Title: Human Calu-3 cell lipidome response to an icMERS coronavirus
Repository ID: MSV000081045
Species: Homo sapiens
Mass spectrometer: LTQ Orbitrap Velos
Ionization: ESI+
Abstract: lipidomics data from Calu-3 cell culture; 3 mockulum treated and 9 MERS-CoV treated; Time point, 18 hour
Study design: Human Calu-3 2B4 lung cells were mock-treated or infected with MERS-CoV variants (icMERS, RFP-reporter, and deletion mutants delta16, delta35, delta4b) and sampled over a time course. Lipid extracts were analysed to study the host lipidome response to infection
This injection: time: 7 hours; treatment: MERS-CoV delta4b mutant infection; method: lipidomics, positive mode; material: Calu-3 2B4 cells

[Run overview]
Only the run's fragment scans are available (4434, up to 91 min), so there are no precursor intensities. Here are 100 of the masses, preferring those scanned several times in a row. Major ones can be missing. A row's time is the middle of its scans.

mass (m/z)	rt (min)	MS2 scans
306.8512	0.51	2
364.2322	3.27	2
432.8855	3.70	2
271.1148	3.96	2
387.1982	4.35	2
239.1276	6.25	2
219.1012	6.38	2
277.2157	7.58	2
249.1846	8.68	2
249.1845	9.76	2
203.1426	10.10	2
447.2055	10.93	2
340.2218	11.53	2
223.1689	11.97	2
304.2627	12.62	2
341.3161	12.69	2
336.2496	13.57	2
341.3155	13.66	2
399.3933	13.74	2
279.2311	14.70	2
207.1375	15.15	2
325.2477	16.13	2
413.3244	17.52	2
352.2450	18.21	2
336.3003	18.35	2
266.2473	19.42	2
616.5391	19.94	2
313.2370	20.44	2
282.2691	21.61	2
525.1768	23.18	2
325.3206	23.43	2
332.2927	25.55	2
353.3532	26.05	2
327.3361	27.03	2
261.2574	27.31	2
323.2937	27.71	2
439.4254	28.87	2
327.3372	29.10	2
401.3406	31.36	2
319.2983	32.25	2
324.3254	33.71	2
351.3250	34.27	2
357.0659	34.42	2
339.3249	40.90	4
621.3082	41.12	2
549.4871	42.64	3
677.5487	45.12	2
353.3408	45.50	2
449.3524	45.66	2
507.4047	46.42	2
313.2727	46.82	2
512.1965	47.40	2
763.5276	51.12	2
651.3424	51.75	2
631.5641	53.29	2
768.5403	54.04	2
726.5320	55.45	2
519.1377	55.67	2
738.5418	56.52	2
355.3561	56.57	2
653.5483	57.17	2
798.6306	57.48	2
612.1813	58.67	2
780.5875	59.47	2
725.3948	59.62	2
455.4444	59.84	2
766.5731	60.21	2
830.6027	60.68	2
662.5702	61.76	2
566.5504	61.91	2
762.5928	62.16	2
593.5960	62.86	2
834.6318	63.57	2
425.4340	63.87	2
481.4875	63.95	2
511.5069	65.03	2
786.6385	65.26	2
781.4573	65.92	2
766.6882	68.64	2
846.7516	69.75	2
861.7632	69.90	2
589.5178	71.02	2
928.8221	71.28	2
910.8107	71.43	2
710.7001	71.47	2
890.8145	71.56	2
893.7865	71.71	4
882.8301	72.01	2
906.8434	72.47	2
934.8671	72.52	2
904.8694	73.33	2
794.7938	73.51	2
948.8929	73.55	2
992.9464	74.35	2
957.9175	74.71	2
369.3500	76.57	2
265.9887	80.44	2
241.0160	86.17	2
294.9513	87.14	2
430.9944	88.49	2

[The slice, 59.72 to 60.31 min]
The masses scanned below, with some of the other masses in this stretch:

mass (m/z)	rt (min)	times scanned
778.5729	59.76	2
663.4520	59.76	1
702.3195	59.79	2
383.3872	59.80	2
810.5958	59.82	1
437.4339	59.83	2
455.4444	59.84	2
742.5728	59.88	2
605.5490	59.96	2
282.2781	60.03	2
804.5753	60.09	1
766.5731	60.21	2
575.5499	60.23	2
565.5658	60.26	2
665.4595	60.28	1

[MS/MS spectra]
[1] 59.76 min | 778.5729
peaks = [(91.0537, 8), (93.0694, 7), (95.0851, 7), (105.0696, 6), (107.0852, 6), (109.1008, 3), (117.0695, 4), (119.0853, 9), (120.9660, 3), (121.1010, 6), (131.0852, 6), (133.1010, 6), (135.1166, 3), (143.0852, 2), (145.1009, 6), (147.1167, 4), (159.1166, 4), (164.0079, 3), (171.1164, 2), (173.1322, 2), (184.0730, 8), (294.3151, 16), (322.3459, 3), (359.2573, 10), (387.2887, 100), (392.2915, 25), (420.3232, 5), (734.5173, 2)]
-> The ion is C45H81NO7P+. Class: Glycerophospholipids.
Peak formulas, by exact mass:
  91.0537 C7H7+
  93.0694 C7H9+
  95.0851 C7H11+
  105.0696 C8H9+
  107.0852 C8H11+
  119.0853 C9H11+
  121.1010 C9H13+
  131.0852 C10H11+
  133.1010 C10H13+
  145.1009 C11H13+
  147.1167 C11H15+
  184.0730 C5H15NO4P+
  294.3151 C20H40N+
  359.2573 C23H35O3+
  387.2887 C25H39O3+
  392.2915 C20H43NO4P+
  420.3232 C22H47NO4P+

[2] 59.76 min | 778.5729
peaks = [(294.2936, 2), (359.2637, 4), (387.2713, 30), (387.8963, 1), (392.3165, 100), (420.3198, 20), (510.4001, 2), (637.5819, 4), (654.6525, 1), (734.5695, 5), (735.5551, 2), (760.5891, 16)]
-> Ion formula probably C45H81NO7P+.
Peak formulas, by exact mass:
  392.3165 C24H42NO3+

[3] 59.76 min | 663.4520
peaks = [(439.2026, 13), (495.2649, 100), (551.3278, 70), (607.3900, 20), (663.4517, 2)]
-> [M+H]+ of C42H63O4P; probably Tris(2,4-di-tert-butylphenyl)phosphate, CC(C)(C)c1ccc(OP(=O)(Oc2ccc(C(C)(C)C)cc2C(C)(C)C)Oc2ccc(C(C)(C)C)cc2C(C)(C)C)c(C(C)(C)C)c1 or a near isomer. Class: Organic phosphoric acids and derivatives.
Structure candidates for C42H63O4P [M+H]+, most likely first:
  Tris(2,4-di-tert-butylphenyl)phosphate, CC(C)(C)c1ccc(OP(=O)(Oc2ccc(C(C)(C)C)cc2C(C)(C)C)Oc2ccc(C(C)(C)C)cc2C(C)(C)C)c(C(C)(C)C)c1, p=0.40
  tris(3,5-ditert-butylphenyl) phosphate, CC(C)(C)c1cc(OP(=O)(Oc2cc(C(C)(C)C)cc(C(C)(C)C)c2)Oc2cc(C(C)(C)C)cc(C(C)(C)C)c2)cc(C(C)(C)C)c1, p=0.04
  other, p=0.56
Peak formulas, by exact mass:
  439.2026 C26H32O4P+
  495.2649 C30H40O4P+ (loss of C12H24)
  551.3278 C34H48O4P+ (loss of C8H16)
  607.3900 C38H56O4P+ (loss of C4H8)
  663.4517 precursor

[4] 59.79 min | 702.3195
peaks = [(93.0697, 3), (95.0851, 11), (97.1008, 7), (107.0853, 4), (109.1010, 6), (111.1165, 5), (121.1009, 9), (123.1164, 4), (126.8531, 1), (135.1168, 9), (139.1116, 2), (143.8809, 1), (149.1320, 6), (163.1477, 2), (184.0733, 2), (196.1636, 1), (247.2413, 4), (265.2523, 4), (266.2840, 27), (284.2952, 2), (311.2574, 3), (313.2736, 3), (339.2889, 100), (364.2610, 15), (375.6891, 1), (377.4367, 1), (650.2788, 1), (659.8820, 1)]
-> Low-mass fragments fit 149.1320 C11H17+, 135.1168 C10H15+, 121.1009 C9H13+, 109.1010 C8H13+, 97.1008 C7H13+, 95.0851 C7H11+. No confident formula. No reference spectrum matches.

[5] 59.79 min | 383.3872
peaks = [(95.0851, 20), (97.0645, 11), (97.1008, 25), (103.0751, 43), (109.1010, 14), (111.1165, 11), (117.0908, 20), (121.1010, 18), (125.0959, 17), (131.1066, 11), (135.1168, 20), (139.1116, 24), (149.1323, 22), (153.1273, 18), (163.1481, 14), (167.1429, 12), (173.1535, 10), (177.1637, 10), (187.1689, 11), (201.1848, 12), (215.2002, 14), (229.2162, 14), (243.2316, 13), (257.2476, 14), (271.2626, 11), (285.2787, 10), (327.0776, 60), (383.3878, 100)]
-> Likely formula C25H50O2 ([M+H]+, ion C25H51O2+). Class: Fatty Acyls.
Structure candidates for C25H50O2 [M+H]+, most likely first:
  Methyl tetracosanoate, CCCCCCCCCCCCCCCCCCCCCCCC(=O)OC, p=0.38
  other, p=0.62
Peak formulas, by exact mass:
  95.0851 C7H11+
  97.0645 C6H9O+
  97.1008 C7H13+
  103.0751 C5H11O2+
  109.1010 C8H13+
  111.1165 C8H15+
  117.0908 C6H13O2+
  121.1010 C9H13+
  125.0959 C8H13O+
  131.1066 C7H15O2+
  135.1168 C10H15+
  139.1116 C9H15O+
  149.1323 C11H17+
  153.1273 C10H17O+
  163.1481 C12H19+
  167.1429 C11H19O+
  173.1535 C10H21O2+
  177.1637 C13H21+
  187.1689 C11H23O2+ (loss of C14H28)
  201.1848 C12H25O2+ (loss of C13H26)
  215.2002 C13H27O2+ (loss of C12H24)
  229.2162 C14H29O2+ (loss of C11H22)
  243.2316 C15H31O2+ (loss of C10H20)
  257.2476 C16H33O2+ (loss of C9H18)
  271.2626 C17H35O2+ (loss of C8H16)
  285.2787 C18H37O2+ (loss of C7H14)
  383.3878 precursor

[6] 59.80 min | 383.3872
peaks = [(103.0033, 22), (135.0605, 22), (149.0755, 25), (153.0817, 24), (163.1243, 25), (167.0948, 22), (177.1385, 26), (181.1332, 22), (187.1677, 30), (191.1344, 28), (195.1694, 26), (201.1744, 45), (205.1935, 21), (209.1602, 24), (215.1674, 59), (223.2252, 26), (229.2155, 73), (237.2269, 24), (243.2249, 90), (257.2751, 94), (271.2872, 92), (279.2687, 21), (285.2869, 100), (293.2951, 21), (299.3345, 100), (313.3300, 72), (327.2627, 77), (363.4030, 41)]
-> Ion formula probably C25H51O2+. A better scan would help confirm this. Some main peaks are unassigned, so the spectrum may be mixed.

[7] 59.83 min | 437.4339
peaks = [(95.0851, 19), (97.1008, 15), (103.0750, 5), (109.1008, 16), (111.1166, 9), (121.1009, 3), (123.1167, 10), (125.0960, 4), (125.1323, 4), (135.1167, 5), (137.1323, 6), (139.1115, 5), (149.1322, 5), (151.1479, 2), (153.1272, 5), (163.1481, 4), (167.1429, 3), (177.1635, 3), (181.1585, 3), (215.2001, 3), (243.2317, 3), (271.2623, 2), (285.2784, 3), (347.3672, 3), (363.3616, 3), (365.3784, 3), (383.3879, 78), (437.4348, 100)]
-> Ion formula probably C29H57O2+. Another ion of the same compound would help confirm this.
Peak formulas, by exact mass:
  95.0851 C7H11+
  97.1008 C7H13+
  103.0750 C5H11O2+
  109.1008 C8H13+
  111.1166 C8H15+
  121.1009 C9H13+
  123.1167 C9H15+
  125.0960 C8H13O+
  125.1323 C9H17+
  135.1167 C10H15+
  137.1323 C10H17+
  139.1115 C9H15O+
  149.1322 C11H17+
  153.1272 C10H17O+
  163.1481 C12H19+
  167.1429 C11H19O+
  177.1635 C13H21+
  243.2317 C15H31O2+ (loss of C14H26)
  363.3616 C25H47O+ (loss of C4H10O)
  365.3784 C25H49O+ (loss of C4H8O)
  383.3879 C25H51O2+ (loss of C4H6)
  437.4348 precursor

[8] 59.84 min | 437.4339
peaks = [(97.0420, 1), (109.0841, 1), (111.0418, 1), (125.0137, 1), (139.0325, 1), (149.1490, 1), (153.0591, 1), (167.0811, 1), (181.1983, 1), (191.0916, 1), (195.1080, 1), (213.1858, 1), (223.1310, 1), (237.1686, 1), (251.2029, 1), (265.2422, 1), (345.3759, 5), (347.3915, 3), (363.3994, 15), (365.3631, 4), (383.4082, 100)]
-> Ion formula probably C29H57O2+. Another ion of the same compound would help confirm this.

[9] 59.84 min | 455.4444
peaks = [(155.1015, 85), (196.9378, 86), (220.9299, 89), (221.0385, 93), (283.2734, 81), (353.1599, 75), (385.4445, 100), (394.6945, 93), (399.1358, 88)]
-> Ion formula probably C29H59O3+. A better scan would help confirm this.

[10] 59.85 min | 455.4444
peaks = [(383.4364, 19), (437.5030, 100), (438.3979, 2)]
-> Ion formula probably C29H59O3+. A better scan would help confirm this. Some main peaks are unassigned, so the spectrum may be mixed.

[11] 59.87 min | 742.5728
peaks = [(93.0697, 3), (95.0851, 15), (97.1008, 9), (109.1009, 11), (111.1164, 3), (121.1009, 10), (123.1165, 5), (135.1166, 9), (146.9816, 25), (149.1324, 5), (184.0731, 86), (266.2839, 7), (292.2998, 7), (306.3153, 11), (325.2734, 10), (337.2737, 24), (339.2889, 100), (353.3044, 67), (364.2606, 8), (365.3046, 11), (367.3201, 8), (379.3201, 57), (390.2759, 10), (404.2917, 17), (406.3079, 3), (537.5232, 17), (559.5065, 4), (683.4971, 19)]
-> Ion formula probably C42H81NO7P+.
Peak formulas, by exact mass:
  95.0851 C7H11+
  97.1008 C7H13+
  109.1009 C8H13+
  121.1009 C9H13+
  123.1165 C9H15+
  135.1166 C10H15+
  149.1324 C11H17+
  184.0731 C5H15NO4P+
  266.2839 C18H36N+
  292.2998 C20H38N+
  306.3153 C21H40N+
  325.2734 C20H37O3+
  337.2737 C21H37O3+
  339.2889 C21H39O3+
  353.3044 C22H41O3+
  364.2606 C18H39NO4P+
  365.3046 C23H41O3+
  367.3201 C23H43O3+
  379.3201 C24H43O3+
  390.2759 C20H41NO4P+
  404.2917 C21H43NO4P+
  537.5232 C35H69O3+
  559.5065 C37H67O3+ (loss of C5H14NO4P)

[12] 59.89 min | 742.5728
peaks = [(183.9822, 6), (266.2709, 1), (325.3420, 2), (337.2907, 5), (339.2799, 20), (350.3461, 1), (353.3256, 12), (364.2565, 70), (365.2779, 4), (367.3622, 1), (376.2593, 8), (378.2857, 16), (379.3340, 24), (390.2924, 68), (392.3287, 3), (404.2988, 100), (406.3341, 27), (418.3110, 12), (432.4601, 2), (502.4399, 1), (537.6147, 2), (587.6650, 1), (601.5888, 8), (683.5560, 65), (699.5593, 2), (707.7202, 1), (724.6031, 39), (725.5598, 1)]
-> Ion formula probably C42H81NO7P+. A better scan would help confirm this.

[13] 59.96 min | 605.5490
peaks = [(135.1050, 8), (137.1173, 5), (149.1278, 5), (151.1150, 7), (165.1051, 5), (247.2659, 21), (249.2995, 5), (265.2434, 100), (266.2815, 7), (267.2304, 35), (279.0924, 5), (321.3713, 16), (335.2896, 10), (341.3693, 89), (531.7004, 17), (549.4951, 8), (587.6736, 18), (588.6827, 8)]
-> Ion formula probably C39H73O4+.

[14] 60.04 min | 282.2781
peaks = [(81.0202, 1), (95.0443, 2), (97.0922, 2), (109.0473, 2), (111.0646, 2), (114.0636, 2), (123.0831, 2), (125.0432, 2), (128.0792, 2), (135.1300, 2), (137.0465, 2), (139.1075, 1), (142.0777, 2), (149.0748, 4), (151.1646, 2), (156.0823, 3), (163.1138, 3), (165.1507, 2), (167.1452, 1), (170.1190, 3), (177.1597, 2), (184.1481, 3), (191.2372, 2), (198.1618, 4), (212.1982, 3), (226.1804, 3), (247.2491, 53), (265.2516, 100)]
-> The ion is C18H36NO+. Class: Fatty Acyls. A better scan would help confirm this.
Peak formulas, by exact mass:
  265.2516 C18H33O+ (loss of NH3)

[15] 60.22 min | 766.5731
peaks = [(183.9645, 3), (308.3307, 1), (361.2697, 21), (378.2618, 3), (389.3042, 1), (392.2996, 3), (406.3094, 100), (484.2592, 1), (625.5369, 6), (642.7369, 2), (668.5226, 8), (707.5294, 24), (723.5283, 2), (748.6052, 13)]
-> The ion is C44H81NO7P+. Class: Glycerophospholipids.
Peak formulas, by exact mass:
  406.3094 C28H40NO+

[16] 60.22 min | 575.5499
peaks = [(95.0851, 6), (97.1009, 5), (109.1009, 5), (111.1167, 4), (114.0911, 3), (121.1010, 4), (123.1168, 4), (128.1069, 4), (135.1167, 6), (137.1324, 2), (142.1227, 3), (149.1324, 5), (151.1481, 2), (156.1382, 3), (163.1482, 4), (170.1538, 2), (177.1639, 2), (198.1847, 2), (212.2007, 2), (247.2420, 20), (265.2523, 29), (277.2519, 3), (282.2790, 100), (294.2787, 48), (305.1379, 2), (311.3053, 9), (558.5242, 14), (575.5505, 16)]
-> The ion is C37H71N2O2+.
Peak formulas, by exact mass:
  95.0851 C7H11+
  97.1009 C7H13+
  109.1009 C8H13+
  111.1167 C8H15+
  135.1167 C10H15+
  149.1324 C11H17+
  163.1482 C12H19+
  247.2420 C18H31+
  265.2523 C18H33O+
  282.2790 C18H36NO+
  294.2787 C19H36NO+
  311.3053 C19H39N2O+
  558.5242 C37H68NO2+ (loss of NH3)
  575.5505 precursor

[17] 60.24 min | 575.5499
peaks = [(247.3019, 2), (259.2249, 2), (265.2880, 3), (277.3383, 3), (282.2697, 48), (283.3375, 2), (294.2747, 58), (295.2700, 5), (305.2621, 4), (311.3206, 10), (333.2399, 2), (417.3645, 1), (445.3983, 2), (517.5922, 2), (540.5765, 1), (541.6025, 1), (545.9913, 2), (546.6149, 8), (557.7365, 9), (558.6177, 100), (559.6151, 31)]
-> The ion is C37H71N2O2+. A better scan would help confirm this. Some main peaks are unassigned, so the spectrum may be mixed.

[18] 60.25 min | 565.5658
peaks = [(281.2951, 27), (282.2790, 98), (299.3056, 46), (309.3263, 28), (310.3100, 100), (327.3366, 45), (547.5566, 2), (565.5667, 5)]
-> [M+H]+ of C36H72N2O2; probably N-[2-(hexadecanoylamino)ethyl]octadecanamide, CCCCCCCCCCCCCCCCCC(=O)NCCNC(=O)CCCCCCCCCCCCCCC or a near isomer. Class: Fatty Acyls.
Peak formulas, by exact mass:
  281.2951 C18H37N2+
  282.2790 C18H36NO+
  299.3056 C18H39N2O+
  309.3263 C20H41N2+
  310.3100 C20H40NO+
  327.3366 C20H43N2O+
  565.5667 precursor

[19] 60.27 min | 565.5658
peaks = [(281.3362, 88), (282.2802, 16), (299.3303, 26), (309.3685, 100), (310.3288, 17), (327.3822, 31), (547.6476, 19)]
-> The ion is C36H73N2O2+. A better scan would help confirm this. Some main peaks are unassigned, so the spectrum may be mixed.

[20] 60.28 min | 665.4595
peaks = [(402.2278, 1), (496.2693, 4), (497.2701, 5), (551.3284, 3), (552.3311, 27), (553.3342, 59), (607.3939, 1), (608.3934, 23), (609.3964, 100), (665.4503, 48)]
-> Precursor loses C4H8 to 609.3964. Tentative formulas, best first: C38H65O9+, score 0.42. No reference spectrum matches.

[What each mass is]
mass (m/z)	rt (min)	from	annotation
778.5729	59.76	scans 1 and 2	C45H81NO7P+
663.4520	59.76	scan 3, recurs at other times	likely Tris(2,4-di-tert-butylphenyl)phosphate or an isomer, C42H63O4P [M+H]+, usually a lab contaminant (perhaps background, or a peak's tail)
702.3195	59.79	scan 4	no label
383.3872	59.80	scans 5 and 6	probably C25H50O2 [M+H]+
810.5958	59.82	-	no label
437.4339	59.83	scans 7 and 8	tentatively C29H57O2+
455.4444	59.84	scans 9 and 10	tentatively C29H59O3+
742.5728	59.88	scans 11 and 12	tentatively C42H81NO7P+
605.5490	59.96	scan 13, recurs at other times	tentatively C39H73O4+ (perhaps background, or a peak's tail)
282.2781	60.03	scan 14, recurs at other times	probably C18H36NO+ (perhaps background, or a peak's tail)
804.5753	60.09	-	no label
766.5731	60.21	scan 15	C44H81NO7P+
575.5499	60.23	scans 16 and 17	C37H71N2O2+
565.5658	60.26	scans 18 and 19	likely N-[2-(hexadecanoylamino)ethyl]octadecanamide or an isomer, C36H72N2O2 [M+H]+, usually a lab contaminant
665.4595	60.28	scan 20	no label